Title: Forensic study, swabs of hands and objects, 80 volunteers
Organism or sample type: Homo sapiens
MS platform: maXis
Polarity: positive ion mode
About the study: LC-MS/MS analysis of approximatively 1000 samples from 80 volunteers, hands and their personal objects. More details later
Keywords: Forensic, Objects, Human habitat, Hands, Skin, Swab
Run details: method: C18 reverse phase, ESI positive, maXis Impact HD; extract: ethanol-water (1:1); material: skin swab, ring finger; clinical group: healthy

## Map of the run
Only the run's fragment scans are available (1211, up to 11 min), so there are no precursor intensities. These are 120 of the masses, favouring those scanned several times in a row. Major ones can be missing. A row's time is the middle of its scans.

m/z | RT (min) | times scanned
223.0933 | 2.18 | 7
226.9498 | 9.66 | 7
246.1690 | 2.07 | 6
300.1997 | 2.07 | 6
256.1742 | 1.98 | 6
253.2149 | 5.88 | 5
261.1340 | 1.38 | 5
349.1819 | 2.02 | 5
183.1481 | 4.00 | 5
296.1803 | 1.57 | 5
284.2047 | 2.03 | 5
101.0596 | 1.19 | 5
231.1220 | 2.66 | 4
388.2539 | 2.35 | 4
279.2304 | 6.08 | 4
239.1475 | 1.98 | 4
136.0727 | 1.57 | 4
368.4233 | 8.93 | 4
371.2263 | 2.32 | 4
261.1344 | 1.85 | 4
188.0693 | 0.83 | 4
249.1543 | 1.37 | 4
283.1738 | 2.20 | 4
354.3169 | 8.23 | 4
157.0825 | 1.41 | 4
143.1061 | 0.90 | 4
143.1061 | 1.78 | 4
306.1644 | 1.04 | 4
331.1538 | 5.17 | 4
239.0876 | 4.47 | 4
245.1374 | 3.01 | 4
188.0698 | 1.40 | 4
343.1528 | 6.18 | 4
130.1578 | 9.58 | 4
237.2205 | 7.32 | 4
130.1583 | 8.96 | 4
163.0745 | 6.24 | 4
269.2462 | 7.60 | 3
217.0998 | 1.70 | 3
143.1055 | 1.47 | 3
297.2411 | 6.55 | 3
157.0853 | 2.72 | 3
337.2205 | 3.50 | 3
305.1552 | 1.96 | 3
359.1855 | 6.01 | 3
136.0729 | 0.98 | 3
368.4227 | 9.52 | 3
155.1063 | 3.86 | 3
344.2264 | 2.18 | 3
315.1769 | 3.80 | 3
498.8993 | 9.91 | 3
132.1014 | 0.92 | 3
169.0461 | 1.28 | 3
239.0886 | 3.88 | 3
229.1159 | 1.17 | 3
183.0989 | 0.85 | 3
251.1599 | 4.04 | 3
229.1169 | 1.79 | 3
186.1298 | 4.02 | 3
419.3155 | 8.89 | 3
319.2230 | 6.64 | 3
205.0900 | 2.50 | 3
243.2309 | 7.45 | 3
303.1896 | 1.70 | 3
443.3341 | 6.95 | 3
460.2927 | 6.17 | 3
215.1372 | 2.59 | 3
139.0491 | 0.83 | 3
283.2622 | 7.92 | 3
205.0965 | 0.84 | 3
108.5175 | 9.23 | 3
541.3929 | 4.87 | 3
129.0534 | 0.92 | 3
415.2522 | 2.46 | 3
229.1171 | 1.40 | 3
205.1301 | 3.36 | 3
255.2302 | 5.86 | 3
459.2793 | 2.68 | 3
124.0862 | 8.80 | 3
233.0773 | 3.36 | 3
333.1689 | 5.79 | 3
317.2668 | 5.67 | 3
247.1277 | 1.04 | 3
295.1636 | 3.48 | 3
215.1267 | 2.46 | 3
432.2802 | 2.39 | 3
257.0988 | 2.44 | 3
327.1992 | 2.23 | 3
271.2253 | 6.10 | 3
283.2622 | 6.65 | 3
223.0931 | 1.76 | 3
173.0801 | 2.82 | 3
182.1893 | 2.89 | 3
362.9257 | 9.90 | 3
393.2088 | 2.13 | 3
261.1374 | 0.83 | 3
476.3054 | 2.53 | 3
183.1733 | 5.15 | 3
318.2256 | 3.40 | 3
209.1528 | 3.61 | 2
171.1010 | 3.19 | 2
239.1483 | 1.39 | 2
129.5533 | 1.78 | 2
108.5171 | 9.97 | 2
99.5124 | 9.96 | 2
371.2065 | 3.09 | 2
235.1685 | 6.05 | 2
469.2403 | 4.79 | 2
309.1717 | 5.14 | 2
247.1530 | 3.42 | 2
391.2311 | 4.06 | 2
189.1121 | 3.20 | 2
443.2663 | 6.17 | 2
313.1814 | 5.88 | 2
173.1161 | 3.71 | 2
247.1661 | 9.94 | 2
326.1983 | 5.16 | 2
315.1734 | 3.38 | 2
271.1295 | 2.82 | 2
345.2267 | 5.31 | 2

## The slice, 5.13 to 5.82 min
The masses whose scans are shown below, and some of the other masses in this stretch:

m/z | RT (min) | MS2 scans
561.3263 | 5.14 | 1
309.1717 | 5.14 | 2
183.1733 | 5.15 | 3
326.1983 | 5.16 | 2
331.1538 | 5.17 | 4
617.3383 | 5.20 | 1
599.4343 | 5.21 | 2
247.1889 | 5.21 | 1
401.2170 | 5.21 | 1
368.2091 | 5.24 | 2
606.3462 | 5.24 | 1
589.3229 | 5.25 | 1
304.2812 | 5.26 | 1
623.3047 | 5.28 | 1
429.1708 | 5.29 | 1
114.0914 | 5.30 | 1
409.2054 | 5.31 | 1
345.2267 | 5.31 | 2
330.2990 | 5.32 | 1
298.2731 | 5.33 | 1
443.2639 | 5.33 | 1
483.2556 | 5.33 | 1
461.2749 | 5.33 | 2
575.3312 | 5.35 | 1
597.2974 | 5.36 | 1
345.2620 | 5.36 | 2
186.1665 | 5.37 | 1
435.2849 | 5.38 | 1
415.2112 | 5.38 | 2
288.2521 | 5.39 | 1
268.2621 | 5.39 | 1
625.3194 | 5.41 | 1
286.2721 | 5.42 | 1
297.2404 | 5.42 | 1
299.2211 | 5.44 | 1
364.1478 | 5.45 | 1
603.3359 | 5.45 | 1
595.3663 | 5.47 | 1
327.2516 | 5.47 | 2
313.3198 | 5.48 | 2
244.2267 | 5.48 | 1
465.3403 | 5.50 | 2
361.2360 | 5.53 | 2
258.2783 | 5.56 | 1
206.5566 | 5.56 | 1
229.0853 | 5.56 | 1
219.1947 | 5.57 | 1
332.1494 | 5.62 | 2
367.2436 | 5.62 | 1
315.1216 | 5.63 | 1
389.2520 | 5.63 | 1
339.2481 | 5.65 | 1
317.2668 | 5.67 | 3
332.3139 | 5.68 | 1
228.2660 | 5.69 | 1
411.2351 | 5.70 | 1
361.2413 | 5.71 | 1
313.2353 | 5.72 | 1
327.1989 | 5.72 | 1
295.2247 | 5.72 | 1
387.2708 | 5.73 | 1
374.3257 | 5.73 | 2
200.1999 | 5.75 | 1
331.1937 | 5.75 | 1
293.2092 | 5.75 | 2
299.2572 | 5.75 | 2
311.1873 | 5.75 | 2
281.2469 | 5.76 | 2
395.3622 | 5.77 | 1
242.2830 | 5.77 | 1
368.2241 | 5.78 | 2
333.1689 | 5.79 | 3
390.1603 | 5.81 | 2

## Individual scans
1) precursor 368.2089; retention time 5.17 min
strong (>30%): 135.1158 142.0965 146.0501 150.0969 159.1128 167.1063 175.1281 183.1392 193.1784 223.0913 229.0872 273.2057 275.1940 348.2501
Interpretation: Small ions: 142.0965 C6H12N3O+, 135.1158 C10H15+. No formula scored well. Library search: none.

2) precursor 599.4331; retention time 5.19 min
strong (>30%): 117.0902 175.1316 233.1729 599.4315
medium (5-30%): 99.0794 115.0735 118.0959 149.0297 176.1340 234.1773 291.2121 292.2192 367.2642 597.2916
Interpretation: Tentatively PPG (10), CC(O)COC(C)COC(C)COC(C)COC(C)COC(C)COC(C)COC(C)COC(C)COC(C)CO (C30H62O11, [M+H]+). (p = 0.54). Class: Organooxygen compounds.
Assigned peaks: 99.0794 C6H11O+ | 117.0902 C6H13O2+ | 175.1316 C9H19O3+ | 233.1729 C12H25O4+ | 292.2192 C22H28+• | 599.4315 precursor
Chance of each structure for C30H62O11 [M+H]+: PPG (10), CC(O)COC(C)COC(C)COC(C)COC(C)COC(C)COC(C)COC(C)COC(C)COC(C)CO: 0.54 | CC(O)COC(C)COC(C)COC(C)COC(C)COCC(C)OCC(C)OCC(C)OCC(C)OCC(C)O: 0.19 | something else: 0.27

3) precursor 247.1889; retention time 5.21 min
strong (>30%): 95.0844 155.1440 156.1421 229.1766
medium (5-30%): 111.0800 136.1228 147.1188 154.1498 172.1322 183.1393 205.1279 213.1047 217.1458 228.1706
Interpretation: The ion is C13H27O4+. A better scan would help confirm this.

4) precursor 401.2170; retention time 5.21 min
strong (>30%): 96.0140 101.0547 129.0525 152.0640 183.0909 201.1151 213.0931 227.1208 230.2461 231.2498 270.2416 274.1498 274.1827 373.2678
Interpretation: Tentative composition C20H33O8+. A better scan would help confirm this. Much of the strong signal is not assigned to this ion.

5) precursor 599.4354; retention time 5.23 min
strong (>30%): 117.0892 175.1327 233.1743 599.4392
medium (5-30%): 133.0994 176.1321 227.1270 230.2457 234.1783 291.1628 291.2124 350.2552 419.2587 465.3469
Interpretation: Tentatively PPG (10), CC(O)COC(C)COC(C)COC(C)COC(C)COC(C)COC(C)COC(C)COC(C)COC(C)CO (C30H62O11, [M+H]+).

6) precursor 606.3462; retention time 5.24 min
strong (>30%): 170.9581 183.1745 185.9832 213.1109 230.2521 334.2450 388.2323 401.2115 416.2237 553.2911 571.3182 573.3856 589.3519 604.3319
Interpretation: Tentative composition C29H52NO12+. Another ion of the same compound would help confirm this.

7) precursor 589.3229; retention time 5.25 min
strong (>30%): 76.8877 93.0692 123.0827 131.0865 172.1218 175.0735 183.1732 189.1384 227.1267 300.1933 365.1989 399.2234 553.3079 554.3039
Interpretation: Tentative composition C29H49O12+. A better scan would help confirm this. Much of the strong signal is not assigned to this ion.

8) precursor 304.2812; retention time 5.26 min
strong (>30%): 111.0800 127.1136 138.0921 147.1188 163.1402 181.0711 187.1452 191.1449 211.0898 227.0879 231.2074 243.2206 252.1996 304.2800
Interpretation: No formula scored well. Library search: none.

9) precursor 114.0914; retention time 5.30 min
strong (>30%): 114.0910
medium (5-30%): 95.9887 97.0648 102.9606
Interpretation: Tentative composition C6H12NO+.

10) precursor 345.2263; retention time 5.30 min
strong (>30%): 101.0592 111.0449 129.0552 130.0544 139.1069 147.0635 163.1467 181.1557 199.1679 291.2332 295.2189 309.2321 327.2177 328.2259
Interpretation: Ion C18H33O6+, likely [M+H]+ of C18H32O6; structure open. Much of the strong signal is not assigned to this ion.

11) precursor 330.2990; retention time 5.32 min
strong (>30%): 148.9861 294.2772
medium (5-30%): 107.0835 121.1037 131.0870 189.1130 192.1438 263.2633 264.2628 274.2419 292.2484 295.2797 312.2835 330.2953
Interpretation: Tentative composition C19H40NO3+. Much of the strong signal is not assigned to this ion.

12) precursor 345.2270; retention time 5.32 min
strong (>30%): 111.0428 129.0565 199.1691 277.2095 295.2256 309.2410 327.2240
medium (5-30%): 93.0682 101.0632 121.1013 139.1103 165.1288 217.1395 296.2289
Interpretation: The ion is C18H33O6+. A better scan would help confirm this. Much of the strong signal is not assigned to this ion.

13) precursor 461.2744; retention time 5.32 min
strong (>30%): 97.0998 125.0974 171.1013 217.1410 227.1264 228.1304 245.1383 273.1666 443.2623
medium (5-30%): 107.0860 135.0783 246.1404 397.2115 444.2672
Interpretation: Tentative composition C23H41O9+. A better scan would help confirm this. Much of the strong signal is not assigned to this ion.

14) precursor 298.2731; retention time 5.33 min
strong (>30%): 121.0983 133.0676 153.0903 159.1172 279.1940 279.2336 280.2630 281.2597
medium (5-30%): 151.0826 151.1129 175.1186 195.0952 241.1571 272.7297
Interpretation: The ion is C18H36NO2+. Much of the strong signal is not assigned to this ion.

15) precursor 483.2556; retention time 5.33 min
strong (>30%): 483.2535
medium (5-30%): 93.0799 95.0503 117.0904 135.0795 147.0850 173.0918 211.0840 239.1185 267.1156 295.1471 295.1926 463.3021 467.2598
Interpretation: The ion is C23H40NaO9+. Another ion of the same compound would help confirm this.

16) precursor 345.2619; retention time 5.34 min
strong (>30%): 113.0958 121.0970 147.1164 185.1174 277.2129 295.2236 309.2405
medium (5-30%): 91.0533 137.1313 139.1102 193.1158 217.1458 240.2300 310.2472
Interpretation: Tentative composition C19H37O5+. Much of the strong signal is not assigned to this ion.

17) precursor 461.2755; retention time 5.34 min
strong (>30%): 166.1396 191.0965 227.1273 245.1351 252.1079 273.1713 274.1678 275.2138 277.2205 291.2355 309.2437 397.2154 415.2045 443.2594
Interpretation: Tentative composition C23H41O9+. A better scan would help confirm this. Much of the strong signal is not assigned to this ion.

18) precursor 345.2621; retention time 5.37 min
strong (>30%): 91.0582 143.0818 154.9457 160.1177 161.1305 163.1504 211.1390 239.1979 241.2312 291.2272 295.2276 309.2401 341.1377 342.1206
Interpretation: Tentative composition C19H37O5+. Much of the strong signal is not assigned to this ion.

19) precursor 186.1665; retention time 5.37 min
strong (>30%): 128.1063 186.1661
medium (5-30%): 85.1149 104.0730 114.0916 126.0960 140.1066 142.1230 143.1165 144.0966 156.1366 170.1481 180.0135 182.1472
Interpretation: No formula scored well. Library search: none.

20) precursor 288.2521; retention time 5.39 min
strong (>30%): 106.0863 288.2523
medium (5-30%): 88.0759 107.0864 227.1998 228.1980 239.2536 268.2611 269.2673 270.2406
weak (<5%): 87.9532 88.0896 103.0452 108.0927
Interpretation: [M+H]+ of C16H33NO3; a weak lead is Lauryl diethanolamide, CCCCCCCCCCCC(=O)N(CCO)CCO or something close to it. (p = 0.56). Class: Fatty Acyls.
Assigned peaks: 88.0759 C4H10NO+ | 106.0863 C4H12NO2+ (C12H22O lost) | 227.1998 C14H27O2+ (C2H7NO lost) | 270.2406 C16H32NO2+ (H2O lost) | 288.2523 precursor

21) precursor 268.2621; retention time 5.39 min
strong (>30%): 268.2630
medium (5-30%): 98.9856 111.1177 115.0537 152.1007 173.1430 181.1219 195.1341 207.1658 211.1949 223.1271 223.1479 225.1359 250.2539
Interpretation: Tentative composition C17H34NO+. Much of the strong signal is not assigned to this ion.

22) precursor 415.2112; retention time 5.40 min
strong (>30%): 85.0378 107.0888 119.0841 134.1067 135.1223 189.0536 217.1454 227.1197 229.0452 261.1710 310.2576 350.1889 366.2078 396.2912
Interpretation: Tentative composition C24H31O6+. A better scan would help confirm this. Much of the strong signal is not assigned to this ion.

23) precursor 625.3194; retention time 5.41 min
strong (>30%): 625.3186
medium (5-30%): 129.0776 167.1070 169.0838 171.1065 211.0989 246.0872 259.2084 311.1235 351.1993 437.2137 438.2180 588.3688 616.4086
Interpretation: The ion is C30H50NaO12+. Another ion of the same compound would help confirm this.

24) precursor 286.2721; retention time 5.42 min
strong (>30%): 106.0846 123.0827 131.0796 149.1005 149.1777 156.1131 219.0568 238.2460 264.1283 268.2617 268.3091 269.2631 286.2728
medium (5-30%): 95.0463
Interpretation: Tentative composition C17H36NO2+. Much of the strong signal is not assigned to this ion.

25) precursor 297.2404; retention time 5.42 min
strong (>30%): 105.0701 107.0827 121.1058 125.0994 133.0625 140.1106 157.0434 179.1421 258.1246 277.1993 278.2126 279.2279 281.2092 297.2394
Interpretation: Tentative composition C18H33O3+. A better scan would help confirm this. Much of the strong signal is not assigned to this ion.

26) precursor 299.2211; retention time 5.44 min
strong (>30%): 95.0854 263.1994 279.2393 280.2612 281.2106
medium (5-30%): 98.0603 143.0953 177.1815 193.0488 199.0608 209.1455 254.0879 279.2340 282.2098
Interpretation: Tentative composition C17H31O4+. Much of the strong signal is not assigned to this ion.

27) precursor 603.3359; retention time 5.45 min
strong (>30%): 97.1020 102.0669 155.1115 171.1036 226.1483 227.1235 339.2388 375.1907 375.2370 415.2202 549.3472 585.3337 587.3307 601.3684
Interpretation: The ion is C30H51O12+. A better scan would help confirm this.

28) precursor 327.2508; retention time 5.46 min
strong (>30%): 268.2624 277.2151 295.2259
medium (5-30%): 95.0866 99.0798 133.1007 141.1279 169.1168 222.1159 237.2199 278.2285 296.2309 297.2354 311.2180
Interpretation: Tentative composition C19H35O4+. A better scan would help confirm this.

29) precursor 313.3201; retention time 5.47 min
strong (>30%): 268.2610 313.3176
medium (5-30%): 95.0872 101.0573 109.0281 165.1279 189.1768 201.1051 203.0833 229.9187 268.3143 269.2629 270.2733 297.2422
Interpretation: Mass differences fit C2H7N to 268.2610. No formula scored well. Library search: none.

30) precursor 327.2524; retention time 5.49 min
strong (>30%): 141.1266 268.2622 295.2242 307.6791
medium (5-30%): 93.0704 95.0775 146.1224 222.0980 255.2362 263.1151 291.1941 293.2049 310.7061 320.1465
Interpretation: Tentative composition C19H35O4+. Much of the strong signal is not assigned to this ion.

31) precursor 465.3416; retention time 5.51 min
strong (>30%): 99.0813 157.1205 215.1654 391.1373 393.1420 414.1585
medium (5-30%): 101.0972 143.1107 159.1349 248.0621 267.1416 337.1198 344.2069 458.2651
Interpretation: Tentative composition C24H49O8+. A better scan would help confirm this. Much of the strong signal is not assigned to this ion.

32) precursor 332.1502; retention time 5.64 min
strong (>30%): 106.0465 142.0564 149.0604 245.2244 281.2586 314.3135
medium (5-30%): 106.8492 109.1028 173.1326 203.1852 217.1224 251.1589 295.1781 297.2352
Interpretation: Tentative composition C18H22NO5+. A better scan would help confirm this. Much of the strong signal is not assigned to this ion.

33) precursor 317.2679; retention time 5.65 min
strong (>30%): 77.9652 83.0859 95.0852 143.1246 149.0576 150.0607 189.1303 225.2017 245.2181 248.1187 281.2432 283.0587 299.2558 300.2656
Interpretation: The ion is C18H37O4+. Much of the strong signal is not assigned to this ion.

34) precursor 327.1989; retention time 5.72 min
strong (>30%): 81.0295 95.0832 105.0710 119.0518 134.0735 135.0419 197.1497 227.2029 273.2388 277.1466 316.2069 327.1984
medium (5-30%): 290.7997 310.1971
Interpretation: Tentative composition C14H31O8+. The call may need more than this one scan. Much of the strong signal is not assigned to this ion.

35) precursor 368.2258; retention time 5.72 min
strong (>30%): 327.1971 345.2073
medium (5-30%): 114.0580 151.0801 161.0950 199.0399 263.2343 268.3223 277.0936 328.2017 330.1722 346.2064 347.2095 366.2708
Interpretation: No formula scored well. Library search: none.

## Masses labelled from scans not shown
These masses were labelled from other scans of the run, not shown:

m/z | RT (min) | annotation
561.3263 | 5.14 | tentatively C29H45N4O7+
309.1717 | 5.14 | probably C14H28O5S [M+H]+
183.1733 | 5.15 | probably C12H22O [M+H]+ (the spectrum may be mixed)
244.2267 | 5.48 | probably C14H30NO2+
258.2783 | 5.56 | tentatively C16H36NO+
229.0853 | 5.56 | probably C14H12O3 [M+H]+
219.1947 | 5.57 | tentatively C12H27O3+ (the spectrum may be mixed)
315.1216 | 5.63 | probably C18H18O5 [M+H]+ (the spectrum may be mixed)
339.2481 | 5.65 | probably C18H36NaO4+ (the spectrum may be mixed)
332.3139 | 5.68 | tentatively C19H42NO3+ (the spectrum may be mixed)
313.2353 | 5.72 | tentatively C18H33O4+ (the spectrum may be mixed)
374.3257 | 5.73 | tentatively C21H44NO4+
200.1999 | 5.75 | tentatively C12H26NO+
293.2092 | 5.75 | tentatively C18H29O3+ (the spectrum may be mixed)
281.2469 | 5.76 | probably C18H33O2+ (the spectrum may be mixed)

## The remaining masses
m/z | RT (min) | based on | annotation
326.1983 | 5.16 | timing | probably [M+NH4]+ of the molecule that gives 309.1717 (C14H28O5S)
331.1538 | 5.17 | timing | probably [M+Na]+ of the molecule that gives 309.1717 (C14H28O5S)
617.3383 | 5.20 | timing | probably [2M+H]+ of the molecule that gives 309.1717 (C14H28O5S)
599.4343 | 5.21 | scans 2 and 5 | tentatively PPG (10), C30H62O11 [M+H]+, usually a lab contaminant
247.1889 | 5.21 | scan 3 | probably C13H27O4+
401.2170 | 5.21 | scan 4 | tentatively C20H33O8+ (the spectrum may be mixed)
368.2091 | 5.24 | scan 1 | unassigned
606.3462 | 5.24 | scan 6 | tentatively C29H52NO12+
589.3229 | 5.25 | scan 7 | tentatively C29H49O12+ (the spectrum may be mixed)
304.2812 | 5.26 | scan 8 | unassigned
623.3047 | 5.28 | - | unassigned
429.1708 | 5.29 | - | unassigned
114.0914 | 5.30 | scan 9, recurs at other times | tentatively C6H12NO+ (perhaps background, or a peak's tail)
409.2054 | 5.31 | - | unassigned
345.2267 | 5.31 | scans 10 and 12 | probably C18H32O6 [M+H]+ (the spectrum may be mixed)
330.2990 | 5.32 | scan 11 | tentatively C19H40NO3+ (the spectrum may be mixed)
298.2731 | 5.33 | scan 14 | probably C18H36NO2+ (the spectrum may be mixed)
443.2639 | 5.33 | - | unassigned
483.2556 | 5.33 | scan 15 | probably C23H40NaO9+
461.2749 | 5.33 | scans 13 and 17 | tentatively C23H41O9+ (the spectrum may be mixed)
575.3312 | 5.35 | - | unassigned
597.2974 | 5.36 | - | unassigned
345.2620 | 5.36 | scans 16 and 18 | tentatively C19H37O5+ (the spectrum may be mixed)
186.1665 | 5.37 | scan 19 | unassigned
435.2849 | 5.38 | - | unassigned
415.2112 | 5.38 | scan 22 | tentatively C24H31O6+ (the spectrum may be mixed)
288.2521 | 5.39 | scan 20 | tentatively Lauryl diethanolamide or an isomer, C16H33NO3 [M+H]+, usually a lab contaminant
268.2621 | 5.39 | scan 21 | tentatively C17H34NO+ (the spectrum may be mixed)
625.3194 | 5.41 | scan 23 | probably C30H50NaO12+
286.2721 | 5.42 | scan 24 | tentatively C17H36NO2+ (the spectrum may be mixed)
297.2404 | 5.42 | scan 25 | tentatively C18H33O3+ (the spectrum may be mixed)
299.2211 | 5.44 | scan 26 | tentatively C17H31O4+ (the spectrum may be mixed)
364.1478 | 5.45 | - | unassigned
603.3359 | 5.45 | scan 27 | probably C30H51O12+
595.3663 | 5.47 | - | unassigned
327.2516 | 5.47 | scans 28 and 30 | tentatively C19H35O4+
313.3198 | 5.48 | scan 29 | unassigned
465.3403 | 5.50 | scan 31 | tentatively C24H49O8+ (the spectrum may be mixed)
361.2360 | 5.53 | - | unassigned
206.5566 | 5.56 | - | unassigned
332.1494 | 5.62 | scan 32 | tentatively C18H22NO5+ (the spectrum may be mixed)
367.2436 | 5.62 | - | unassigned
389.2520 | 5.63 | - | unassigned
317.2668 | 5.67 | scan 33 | probably C18H37O4+ (the spectrum may be mixed)
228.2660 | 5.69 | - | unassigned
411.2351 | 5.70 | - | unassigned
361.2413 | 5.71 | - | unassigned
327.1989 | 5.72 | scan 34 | tentatively C14H31O8+ (the spectrum may be mixed)
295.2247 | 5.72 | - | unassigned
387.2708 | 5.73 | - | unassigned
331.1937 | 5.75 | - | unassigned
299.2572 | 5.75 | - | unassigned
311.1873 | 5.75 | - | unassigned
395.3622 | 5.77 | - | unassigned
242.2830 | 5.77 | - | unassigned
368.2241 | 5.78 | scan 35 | unassigned
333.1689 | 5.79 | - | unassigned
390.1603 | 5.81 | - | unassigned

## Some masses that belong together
- At 5.14 min, 4 masses probably come from one molecule, C14H28O5S: 309.1717 [M+H]+, 331.1538 [M+Na]+, 326.1983 [M+NH4]+ and 617.3383 [2M+H]+.